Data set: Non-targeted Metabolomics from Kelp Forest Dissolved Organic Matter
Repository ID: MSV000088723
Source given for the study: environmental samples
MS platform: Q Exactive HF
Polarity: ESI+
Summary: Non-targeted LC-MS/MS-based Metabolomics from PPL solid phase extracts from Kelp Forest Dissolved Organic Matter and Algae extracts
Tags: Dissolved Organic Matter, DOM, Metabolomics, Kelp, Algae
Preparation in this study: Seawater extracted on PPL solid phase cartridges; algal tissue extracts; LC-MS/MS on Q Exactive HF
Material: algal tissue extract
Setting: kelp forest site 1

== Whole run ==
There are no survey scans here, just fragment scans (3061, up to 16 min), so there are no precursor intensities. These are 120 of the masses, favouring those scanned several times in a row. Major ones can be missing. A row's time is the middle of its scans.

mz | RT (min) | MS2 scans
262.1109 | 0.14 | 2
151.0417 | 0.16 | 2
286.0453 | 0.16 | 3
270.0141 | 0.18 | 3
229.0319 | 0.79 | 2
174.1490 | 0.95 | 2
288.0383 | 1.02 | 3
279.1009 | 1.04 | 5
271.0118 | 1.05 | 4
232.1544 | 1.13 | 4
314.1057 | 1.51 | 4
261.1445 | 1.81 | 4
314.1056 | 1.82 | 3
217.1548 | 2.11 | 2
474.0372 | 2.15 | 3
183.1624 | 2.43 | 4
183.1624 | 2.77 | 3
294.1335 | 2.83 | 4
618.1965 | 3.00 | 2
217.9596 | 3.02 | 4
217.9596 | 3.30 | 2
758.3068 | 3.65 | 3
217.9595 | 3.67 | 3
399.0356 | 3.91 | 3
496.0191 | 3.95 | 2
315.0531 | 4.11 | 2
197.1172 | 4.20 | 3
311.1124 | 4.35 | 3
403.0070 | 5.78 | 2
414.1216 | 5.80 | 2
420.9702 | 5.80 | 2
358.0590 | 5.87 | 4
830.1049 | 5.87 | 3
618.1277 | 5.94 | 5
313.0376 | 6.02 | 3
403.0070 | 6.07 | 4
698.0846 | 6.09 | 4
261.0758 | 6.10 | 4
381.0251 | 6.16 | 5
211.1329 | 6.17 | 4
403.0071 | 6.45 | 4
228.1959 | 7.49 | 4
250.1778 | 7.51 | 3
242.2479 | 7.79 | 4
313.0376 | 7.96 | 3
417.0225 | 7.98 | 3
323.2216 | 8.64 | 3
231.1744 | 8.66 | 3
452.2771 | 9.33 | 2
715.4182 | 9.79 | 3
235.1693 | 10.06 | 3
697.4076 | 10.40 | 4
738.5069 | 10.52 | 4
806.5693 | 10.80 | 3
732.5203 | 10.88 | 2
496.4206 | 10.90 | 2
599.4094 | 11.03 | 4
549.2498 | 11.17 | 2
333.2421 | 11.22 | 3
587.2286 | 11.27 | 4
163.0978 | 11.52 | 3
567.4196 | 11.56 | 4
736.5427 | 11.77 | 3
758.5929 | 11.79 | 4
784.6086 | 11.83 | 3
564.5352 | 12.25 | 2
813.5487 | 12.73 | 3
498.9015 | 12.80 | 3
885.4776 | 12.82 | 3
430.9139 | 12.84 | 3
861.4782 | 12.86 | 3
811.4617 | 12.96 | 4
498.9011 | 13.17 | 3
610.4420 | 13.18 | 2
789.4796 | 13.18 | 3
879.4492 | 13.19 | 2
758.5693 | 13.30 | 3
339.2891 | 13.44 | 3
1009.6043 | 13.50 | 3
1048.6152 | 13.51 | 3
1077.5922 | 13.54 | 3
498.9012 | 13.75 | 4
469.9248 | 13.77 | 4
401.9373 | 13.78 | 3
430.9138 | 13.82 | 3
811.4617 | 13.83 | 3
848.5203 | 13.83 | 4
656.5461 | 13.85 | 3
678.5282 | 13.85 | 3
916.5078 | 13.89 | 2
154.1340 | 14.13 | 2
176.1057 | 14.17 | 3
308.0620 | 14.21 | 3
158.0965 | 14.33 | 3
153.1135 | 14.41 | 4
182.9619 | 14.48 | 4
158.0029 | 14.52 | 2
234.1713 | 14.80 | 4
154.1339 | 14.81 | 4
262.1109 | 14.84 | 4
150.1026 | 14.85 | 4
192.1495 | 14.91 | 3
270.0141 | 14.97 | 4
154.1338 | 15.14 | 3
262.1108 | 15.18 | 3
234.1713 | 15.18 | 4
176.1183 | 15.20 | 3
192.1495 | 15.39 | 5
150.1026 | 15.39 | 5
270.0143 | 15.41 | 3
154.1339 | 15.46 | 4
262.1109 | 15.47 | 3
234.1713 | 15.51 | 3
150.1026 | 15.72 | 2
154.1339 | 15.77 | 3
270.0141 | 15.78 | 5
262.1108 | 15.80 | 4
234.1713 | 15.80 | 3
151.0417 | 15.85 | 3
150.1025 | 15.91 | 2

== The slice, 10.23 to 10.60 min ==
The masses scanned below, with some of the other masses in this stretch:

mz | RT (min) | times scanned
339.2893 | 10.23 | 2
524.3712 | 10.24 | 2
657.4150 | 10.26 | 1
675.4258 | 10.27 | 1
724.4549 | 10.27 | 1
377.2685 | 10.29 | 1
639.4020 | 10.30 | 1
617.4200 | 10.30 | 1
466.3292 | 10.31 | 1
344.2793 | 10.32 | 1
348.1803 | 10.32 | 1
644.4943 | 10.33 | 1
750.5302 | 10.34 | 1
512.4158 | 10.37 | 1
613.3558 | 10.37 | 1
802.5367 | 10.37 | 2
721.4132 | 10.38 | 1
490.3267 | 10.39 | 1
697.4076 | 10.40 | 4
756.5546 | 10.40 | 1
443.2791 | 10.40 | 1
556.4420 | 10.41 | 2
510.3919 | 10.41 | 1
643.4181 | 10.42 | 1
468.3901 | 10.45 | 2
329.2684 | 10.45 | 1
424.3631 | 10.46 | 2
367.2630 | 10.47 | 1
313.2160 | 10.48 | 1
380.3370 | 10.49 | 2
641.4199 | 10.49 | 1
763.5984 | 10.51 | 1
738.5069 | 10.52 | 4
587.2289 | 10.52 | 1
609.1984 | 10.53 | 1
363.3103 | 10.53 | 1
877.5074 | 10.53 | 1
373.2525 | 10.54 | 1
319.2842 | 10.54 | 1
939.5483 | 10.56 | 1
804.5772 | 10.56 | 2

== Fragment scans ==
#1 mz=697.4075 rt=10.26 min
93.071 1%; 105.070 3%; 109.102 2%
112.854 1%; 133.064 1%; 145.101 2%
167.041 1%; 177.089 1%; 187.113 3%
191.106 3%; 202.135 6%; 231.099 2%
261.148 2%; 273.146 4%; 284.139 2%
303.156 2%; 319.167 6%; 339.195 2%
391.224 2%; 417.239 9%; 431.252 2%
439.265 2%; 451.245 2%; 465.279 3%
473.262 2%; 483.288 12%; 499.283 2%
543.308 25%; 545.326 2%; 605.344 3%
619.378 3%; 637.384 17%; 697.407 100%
Ion formula probably C42H58NaO7+.

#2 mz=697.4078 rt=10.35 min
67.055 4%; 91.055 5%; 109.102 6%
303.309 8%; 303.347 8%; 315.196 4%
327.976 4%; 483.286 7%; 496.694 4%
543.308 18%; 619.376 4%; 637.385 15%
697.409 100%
The ion is C42H58NaO7+. This ion alone may not settle the call.

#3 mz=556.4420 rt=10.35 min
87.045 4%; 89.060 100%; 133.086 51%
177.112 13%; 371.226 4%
Tentatively Octaethylene glycol monododecyl ether, CCCCCCCCCCCCOCCOCCOCCOCCOCCOCCOCCOCCO or a related isomer (C28H58O9, [M+NH4]+). (p = 0.56). Class: Organooxygen compounds.
Fragment ions:
  87.045 C4H7O2+
  89.060 C4H9O2+
  133.086 C6H13O3+
  177.112 C8H17O4+

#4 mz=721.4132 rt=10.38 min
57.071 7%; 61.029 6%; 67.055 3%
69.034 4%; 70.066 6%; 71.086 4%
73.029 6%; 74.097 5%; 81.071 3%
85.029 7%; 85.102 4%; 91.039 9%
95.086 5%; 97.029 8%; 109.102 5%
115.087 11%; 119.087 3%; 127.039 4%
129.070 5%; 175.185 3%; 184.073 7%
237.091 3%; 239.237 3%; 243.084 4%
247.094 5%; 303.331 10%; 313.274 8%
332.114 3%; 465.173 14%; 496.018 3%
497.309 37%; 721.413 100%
Small ions: 127.039 C6H7O3+, 115.087 C5H11N2O+, 109.102 C8H13+, 97.029 C5H5O2+, 95.086 C7H11+, 91.039 C3H7O3+, 85.102 C6H13+, 85.029 C4H5O2+, 81.071 C6H9+, 74.097 C4H12N+, 73.029 C3H5O2+, 70.066 C4H8N+. Often a marker: 70.066 (proline immonium); isomers are possible. No formula scored well. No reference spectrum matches.

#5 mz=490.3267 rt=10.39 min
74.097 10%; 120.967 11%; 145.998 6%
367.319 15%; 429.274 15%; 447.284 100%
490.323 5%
The ion is C23H50NNaO6P+.

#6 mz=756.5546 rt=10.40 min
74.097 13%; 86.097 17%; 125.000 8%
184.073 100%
[M+H]+ of PC 34:3, C42H78NO8P (rule-based lipid annotation). Only the total of carbons and double bonds is known.
Fragment ions:
  74.097 C4H12N+
  86.097 C5H12N+
  125.000 C2H6O4P+
  184.073 C5H15NO4P+

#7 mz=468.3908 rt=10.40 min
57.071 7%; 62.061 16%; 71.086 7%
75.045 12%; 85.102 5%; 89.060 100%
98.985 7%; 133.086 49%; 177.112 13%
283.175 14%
Ion C24H54NO7+, likely [M+NH4]+ of C24H50O7; structure open. (p = 0.87). Class: Organooxygen compounds.
Fragment ions:
  57.071 C4H9+
  71.086 C5H11+
  75.045 C3H7O2+
  85.102 C6H13+
  283.175 C12H27O7+
Possible structures for C24H50O7 [M+NH4]+ (probability):
  Hexaethylene glycol monododecyl ether, CCCCCCCCCCCCOCCOCCOCCOCCOCCOCCO, p=0.15
  CCCCCCCCCCC(C)OCCOCCOCCOCCOCCOCCO (in silico), p=0.05
  CCCCCCCC(CCCC)OCCOCCOCCOCCOCCOCCO, p=0.04
  something else, p=0.76

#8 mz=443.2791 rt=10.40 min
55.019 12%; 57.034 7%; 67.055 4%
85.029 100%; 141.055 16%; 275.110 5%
Candidate ion formulas, none certain: C27H39O5+, score 0.77. Under C27H39O5+: fragments: 141.055 C7H9O3+, 85.029 C4H5O2+, 67.055 C5H7+, 57.034 C3H5O+, 55.019 C3H3O+. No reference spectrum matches.

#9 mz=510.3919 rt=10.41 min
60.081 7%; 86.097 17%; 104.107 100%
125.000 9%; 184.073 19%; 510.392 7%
LPC O-18:0, C26H56NO6P, [M+H]+ (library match). Belongs to ether lysophosphatidylcholine.
Fragment ions:
  60.081 C3H10N+
  86.097 C5H12N+
  104.107 C5H14NO+
  125.000 C2H6O4P+
  184.073 C5H15NO4P+
  510.392 C26H57NO6P+ precursor

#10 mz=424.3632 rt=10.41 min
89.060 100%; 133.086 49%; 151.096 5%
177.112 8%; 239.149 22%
Likely Laureth-5, CCCCCCCCCCCCOCCOCCOCCOCCOCCO or a close isomer (C22H46O6, [M+NH4]+). (p = 0.78). Class: Organooxygen compounds.
Fragment ions:
  151.096 C6H15O4+
  239.149 C10H23O6+
Possible structures for C22H46O6 [M+NH4]+ (probability):
  Laureth-5, CCCCCCCCCCCCOCCOCCOCCOCCOCCO, p=0.49
  CCCCCCCCCCC(C)OCCOCCOCCOCCOCCO, p=0.17
  CCCCCCCCCC(CC)OCCOCCOCCOCCOCCO, p=0.09
  CCCCCCCC(CCCC)OCCOCCOCCOCCOCCO, p=0.04
  something else, p=0.21

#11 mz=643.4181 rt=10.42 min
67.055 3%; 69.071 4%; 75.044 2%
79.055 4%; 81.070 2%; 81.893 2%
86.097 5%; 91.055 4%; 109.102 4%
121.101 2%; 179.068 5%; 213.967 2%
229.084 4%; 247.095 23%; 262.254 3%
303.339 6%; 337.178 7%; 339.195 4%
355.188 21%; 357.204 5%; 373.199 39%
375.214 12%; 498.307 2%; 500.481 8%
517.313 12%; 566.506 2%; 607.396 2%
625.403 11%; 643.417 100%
Small ions: 121.101 C9H13+, 109.102 C8H13+, 91.055 C7H7+, 86.097 C5H12N+, 81.070 C6H9+, 79.055 C6H7+, 75.044 C3H7O2+, 69.071 C5H9+, 67.055 C5H7+. No formula scored well. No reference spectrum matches.

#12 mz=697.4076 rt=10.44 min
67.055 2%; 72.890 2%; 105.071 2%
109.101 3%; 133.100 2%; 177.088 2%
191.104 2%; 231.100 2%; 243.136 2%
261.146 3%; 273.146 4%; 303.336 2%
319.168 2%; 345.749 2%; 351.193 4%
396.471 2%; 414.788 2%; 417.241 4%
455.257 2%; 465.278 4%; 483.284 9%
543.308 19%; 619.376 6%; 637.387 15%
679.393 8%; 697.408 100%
Ion formula probably C42H58NaO7+. This ion alone may not settle the call. (p = 0.70).
Fragment ions:
  67.055 C5H7+
  105.071 C8H9+
  109.101 C8H13+
  177.088 C9H14NaO2+
  191.104 C10H16NaO2+
  231.100 C12H16NaO3+
  243.136 C14H20NaO2+
  261.146 C14H22NaO3+
  273.146 C15H22NaO3+
  319.168 C20H24NaO2+
  351.193 C21H28NaO3+
  417.241 C26H34NaO3+
  455.257 C29H36NaO3+
  465.278 C31H38NaO2+
  543.308 C33H44NaO5+
  637.387 C40H54NaO5+ (C2H4O2 lost)
  697.408 C42H58NaO7+ precursor

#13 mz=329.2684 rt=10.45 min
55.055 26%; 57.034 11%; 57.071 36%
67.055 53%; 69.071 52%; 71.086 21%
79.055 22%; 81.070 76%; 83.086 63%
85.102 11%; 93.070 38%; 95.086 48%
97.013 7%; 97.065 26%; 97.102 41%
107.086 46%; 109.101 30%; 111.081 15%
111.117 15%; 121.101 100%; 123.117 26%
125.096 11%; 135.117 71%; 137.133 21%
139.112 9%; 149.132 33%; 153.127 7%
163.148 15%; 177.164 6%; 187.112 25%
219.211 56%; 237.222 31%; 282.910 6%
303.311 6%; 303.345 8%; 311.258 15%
Lipid MG 16:1 (C19H36O4, [M+H]+); chains and positions are not fixed. (p = 0.98).
Fragment ions:
  55.055 C4H7+
  57.034 C3H5O+
  57.071 C4H9+
  67.055 C5H7+
  69.071 C5H9+
  71.086 C5H11+
  79.055 C6H7+
  81.070 C6H9+
  83.086 C6H11+
  85.102 C6H13+
  93.070 C7H9+
  95.086 C7H11+
  97.065 C6H9O+
  97.102 C7H13+
  107.086 C8H11+
  109.101 C8H13+
  111.081 C7H11O+
  111.117 C8H15+
  121.101 C9H13+
  123.117 C9H15+
  125.096 C8H13O+
  135.117 C10H15+
  137.133 C10H17+
  139.112 C9H15O+
  149.132 C11H17+
  153.127 C10H17O+
  163.148 C12H19+
  177.164 C13H21+
  219.211 C16H27+
  237.222 C16H29O+ (C3H8O3 lost)
  311.258 C19H35O3+ (H2O lost)

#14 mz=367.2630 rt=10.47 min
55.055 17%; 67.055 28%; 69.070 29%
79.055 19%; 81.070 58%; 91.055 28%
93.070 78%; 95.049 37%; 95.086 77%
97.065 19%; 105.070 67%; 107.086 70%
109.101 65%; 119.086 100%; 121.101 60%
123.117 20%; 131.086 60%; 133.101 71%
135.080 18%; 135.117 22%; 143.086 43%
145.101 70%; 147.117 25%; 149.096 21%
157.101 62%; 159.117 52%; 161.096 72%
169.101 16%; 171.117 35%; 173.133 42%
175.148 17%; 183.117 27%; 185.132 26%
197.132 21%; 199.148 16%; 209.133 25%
Level 4: C25H35O2+.
Fragment ions:
  55.055 C4H7+
  67.055 C5H7+
  69.070 C5H9+
  79.055 C6H7+
  81.070 C6H9+
  91.055 C7H7+
  93.070 C7H9+
  95.049 C6H7O+
  95.086 C7H11+
  97.065 C6H9O+
  105.070 C8H9+
  107.086 C8H11+
  109.101 C8H13+
  119.086 C9H11+
  121.101 C9H13+
  123.117 C9H15+
  131.086 C10H11+
  133.101 C10H13+
  135.080 C9H11O+
  135.117 C10H15+
  143.086 C11H11+
  145.101 C11H13+
  147.117 C11H15+
  149.096 C10H13O+
  157.101 C12H13+
  159.117 C12H15+
  161.096 C11H13O+
  169.101 C13H13+
  171.117 C13H15+
  173.133 C13H17+
  175.148 C13H19+
  183.117 C14H15+
  185.132 C14H17+
  197.132 C15H17+
  199.148 C15H19+
  209.133 C16H17+

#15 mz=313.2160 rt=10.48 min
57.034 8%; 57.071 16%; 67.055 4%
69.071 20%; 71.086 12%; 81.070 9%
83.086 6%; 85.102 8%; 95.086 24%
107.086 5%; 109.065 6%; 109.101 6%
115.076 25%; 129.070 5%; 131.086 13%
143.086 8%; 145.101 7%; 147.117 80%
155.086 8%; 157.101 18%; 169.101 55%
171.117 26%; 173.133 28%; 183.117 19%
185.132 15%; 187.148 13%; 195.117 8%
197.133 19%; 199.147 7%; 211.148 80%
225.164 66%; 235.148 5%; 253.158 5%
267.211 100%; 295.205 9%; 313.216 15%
The ion is C21H29O2+. (p = 1.00). Class: Prenol lipids.
Fragment ions:
  57.034 C3H5O+
  57.071 C4H9+
  67.055 C5H7+
  69.071 C5H9+
  71.086 C5H11+
  81.070 C6H9+
  83.086 C6H11+
  85.102 C6H13+
  95.086 C7H11+
  107.086 C8H11+
  109.065 C7H9O+
  109.101 C8H13+
  115.076 C6H11O2+
  129.070 C10H9+
  131.086 C10H11+
  143.086 C11H11+
  145.101 C11H13+
  147.117 C11H15+
  155.086 C12H11+
  157.101 C12H13+
  169.101 C13H13+
  171.117 C13H15+
  173.133 C13H17+
  183.117 C14H15+
  185.132 C14H17+
  187.148 C14H19+
  195.117 C15H15+
  197.133 C15H17+
  211.148 C16H19+
  225.164 C17H21+ (C4H8O2 lost)
  267.211 C20H27+ (CH2O2 lost)
  313.216 C21H29O2+ precursor

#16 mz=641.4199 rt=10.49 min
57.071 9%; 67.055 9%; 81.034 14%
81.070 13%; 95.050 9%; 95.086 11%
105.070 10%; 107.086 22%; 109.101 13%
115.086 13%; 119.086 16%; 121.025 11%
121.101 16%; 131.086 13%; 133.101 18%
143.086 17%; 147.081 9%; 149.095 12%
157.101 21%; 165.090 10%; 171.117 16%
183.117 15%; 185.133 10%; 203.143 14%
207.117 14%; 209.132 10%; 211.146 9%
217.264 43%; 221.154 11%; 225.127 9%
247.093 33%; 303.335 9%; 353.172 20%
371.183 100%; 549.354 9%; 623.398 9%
Ion formula probably C42H57O5+.

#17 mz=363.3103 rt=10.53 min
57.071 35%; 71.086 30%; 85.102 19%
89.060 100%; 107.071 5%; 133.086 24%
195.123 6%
Level 2: 3,6,9,12-Tetraoxatetracosan-1-ol | C20H42O5 | [M+H]+ | CCCCCCCCCCCCOCCOCCOCCOCCO Chain, branch and double-bond positions are not determined.
Fragment ions:
  57.071 C4H9+
  71.086 C5H11+
  85.102 C6H13+
  107.071 C4H11O3+
  195.123 C8H19O5+

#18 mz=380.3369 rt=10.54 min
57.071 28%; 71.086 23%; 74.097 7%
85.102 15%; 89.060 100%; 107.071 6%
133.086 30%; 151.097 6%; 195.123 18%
Elutes with scan 17, and together they fit one molecule, C20H42O5, as [M+H]+ there and [M+NH4]+ here. Likely 3,6,9,12-Tetraoxatetracosan-1-ol, CCCCCCCCCCCCOCCOCCOCCOCCO or a close isomer (C20H42O5, [M+NH4]+). (p = 0.80). Class: Organooxygen compounds.
Fragment ions:
  57.071 C4H9+
  71.086 C5H11+
  85.102 C6H13+
  107.071 C4H11O3+
  151.097 C6H15O4+
  195.123 C8H19O5+

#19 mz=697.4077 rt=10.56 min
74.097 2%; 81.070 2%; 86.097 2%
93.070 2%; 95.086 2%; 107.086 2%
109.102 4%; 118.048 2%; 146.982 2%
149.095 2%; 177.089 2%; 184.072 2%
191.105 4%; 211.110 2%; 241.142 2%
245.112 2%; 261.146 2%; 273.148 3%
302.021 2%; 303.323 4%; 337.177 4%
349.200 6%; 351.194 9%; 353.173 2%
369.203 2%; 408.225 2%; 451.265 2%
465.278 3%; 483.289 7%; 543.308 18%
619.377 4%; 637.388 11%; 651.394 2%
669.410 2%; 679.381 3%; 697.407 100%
Losses from the precursor: C2H4O2 to 637.388. Small ions: 109.102 C8H13+, 95.086 C7H11+, 93.070 C7H9+, 86.097 C5H12N+, 81.070 C6H9+. No formula scored well. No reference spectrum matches.

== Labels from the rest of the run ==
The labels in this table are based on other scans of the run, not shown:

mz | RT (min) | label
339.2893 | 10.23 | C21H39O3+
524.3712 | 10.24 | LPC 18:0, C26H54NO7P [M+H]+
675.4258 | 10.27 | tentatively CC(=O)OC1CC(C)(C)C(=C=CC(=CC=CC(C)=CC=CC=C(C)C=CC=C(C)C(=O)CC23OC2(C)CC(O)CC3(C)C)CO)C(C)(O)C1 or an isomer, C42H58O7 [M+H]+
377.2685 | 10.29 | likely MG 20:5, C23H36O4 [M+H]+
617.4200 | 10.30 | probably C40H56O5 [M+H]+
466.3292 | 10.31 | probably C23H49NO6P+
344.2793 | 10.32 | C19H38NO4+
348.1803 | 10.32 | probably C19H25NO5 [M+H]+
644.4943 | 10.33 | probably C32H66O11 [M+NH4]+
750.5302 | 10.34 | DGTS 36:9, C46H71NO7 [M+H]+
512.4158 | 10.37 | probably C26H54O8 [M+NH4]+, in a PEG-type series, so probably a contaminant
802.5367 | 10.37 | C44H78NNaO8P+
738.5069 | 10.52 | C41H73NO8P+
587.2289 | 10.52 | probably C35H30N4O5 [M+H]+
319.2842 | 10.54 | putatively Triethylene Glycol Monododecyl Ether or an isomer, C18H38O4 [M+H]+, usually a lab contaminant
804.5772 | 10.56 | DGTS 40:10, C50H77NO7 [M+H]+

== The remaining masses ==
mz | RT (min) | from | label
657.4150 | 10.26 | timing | probably [M+H-H2O]+ of the molecule that gives 675.4258 (C42H58O7)
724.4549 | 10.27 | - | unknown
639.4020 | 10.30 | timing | probably [M+Na]+ of the molecule that gives 617.4200 (C40H56O5)
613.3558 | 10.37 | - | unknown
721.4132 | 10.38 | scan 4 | unknown
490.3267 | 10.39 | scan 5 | probably C23H50NNaO6P+
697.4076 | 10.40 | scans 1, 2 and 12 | tentatively C42H58NaO7+
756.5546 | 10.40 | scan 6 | PC 34:3, C42H78NO8P [M+H]+
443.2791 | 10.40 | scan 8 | unknown
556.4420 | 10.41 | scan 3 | tentatively Octaethylene glycol monododecyl ether or an isomer, C28H58O9 [M+NH4]+, usually a lab contaminant
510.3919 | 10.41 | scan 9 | putatively LPC O-18:0, C26H56NO6P [M+H]+
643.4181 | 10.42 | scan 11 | unknown
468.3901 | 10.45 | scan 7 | probably C24H50O7 [M+NH4]+, in a PEG-type series, so probably a contaminant
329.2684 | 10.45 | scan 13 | MG 16:1, C19H36O4 [M+H]+
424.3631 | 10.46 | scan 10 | likely Laureth-5 or an isomer, C22H46O6 [M+NH4]+, usually a lab contaminant
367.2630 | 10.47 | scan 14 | C25H35O2+
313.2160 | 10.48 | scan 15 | C21H29O2+
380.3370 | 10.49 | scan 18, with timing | probably [M+NH4]+ of the molecule that gives 363.3103 (putatively 3,6,9,12-Tetraoxatetracosan-1-ol or an isomer), usually a lab contaminant
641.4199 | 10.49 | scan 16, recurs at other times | tentatively C42H57O5+ (perhaps background, or a peak's tail)
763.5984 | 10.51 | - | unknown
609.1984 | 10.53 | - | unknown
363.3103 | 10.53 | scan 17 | putatively 3,6,9,12-Tetraoxatetracosan-1-ol or an isomer, C20H42O5 [M+H]+, usually a lab contaminant
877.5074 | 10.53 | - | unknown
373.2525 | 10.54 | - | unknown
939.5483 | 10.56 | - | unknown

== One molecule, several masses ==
- At 10.27 min, 2 masses probably come from one molecule, tentatively CC(=O)OC1CC(C)(C)C(=C=CC(=CC=CC(C)=CC=CC=C(C)C=CC=C(C)C(=O)CC23OC2(C)CC(O)CC3(C)C)CO)C(C)(O)C1 or an isomer (C42H58O7): 675.4258 [M+H]+ and 657.4150 [M+H-H2O]+.
- At 10.30 min, 2 masses probably come from one molecule, C40H56O5: 617.4200 [M+H]+ and 639.4020 [M+Na]+.
- At 10.53 min, 2 masses probably come from one molecule, putatively 3,6,9,12-Tetraoxatetracosan-1-ol or an isomer (C20H42O5), usually a lab contaminant: 363.3103 [M+H]+ and 380.3370 [M+NH4]+.